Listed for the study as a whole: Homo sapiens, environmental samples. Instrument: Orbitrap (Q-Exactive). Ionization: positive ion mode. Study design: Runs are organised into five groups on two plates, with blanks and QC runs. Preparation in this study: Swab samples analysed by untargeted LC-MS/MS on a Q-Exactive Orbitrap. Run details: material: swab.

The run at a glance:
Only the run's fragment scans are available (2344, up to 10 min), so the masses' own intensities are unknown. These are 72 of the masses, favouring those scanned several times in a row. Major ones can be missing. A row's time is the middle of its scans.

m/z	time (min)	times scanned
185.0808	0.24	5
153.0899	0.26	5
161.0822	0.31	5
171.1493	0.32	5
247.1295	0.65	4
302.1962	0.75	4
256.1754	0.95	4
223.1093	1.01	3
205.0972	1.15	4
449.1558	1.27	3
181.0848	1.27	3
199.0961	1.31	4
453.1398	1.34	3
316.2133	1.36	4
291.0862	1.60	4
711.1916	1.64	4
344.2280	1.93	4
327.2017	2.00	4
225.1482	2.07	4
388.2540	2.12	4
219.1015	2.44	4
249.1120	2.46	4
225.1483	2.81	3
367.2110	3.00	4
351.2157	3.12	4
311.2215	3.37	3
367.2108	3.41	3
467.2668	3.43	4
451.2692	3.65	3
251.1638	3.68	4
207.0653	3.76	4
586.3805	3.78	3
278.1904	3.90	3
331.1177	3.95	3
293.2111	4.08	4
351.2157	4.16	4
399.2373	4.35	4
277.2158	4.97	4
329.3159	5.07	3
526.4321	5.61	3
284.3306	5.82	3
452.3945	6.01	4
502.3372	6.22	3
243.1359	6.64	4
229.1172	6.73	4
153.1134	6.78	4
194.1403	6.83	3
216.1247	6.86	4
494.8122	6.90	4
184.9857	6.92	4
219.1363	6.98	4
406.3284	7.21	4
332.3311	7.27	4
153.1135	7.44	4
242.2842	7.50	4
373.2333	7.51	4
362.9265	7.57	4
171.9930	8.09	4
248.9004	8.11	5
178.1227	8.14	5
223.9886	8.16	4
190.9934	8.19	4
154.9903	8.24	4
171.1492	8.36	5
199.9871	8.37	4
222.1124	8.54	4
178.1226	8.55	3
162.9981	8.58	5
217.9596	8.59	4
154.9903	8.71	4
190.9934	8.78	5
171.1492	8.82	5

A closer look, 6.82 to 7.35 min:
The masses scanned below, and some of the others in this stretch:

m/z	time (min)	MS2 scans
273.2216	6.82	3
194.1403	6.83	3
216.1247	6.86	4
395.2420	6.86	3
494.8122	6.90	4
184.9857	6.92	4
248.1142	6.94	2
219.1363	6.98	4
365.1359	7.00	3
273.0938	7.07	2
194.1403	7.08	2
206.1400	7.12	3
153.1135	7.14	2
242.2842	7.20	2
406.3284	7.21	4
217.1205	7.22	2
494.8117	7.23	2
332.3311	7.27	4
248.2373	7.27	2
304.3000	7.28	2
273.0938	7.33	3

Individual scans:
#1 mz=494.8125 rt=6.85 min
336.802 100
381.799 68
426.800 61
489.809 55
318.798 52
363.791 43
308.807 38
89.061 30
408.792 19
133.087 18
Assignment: Likely inorganic or metal-containing ion.

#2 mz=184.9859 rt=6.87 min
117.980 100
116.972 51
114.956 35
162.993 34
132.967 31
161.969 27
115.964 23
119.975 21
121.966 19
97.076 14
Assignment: Likely inorganic or metal-containing ion.

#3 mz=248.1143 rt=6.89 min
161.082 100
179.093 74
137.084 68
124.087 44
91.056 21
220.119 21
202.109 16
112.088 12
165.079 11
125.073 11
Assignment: Best ion formula, uncertain: C11H14N5O2+.
Fragment ions: 220.119 C10H14N5O+; 202.109 C10H12N5+; 179.093 C8H11N4O+; 165.079 C9H11NO2+•; 161.082 C8H9N4+; 137.084 C8H11NO+•; 124.087 C6H10N3+

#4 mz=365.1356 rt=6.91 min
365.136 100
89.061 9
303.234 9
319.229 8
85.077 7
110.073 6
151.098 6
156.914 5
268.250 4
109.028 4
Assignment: The ion is C20H22NaO5+. Another ion of the same compound would help confirm this.

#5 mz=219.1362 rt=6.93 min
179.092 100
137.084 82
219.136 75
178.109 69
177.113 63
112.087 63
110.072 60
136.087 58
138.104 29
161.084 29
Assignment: Best ion formula, uncertain: C10H15N6+. Another ion of the same compound would help confirm this.

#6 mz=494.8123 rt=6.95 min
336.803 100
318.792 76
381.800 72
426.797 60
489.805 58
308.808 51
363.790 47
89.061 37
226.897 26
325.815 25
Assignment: Likely inorganic or metal-containing ion.

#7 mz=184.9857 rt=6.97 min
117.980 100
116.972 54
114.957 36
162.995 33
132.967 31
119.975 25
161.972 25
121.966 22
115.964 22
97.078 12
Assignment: Likely inorganic or metal-containing ion.

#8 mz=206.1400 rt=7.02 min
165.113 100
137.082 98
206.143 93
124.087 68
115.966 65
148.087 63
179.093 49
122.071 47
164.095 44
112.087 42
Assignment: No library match. Tentative formulas, best first: C10H16N5+, score 0.59. Under C10H16N5+: fragment formulas: 165.113 C8H13N4+, 148.087 C8H10N3+, 137.082 C6H9N4+, 124.087 C6H10N3+, 122.071 C6H8N3+, 112.087 C5H10N3+.

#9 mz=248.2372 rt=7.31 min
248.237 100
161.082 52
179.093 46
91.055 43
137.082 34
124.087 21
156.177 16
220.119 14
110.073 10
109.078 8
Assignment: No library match. No confident formula. Low-mass fragments fit 91.055 C7H7+.

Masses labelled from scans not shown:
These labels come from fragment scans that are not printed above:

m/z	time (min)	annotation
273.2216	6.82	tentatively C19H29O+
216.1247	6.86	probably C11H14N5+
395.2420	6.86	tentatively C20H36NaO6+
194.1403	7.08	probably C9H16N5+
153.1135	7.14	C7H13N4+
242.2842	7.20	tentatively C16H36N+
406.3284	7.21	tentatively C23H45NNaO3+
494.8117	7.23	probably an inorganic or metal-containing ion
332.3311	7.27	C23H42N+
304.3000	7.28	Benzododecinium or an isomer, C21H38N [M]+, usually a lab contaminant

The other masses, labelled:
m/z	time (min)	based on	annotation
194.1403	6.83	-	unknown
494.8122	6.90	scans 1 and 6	probably an inorganic or metal-containing ion
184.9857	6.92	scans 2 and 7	probably an inorganic or metal-containing ion
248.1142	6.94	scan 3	tentatively C11H14N5O2+
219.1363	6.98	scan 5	tentatively C10H15N6+
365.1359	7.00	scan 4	probably C20H22NaO5+
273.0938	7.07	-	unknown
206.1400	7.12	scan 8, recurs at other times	unknown (perhaps background, or a peak's tail)
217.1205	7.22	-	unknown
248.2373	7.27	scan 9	unknown
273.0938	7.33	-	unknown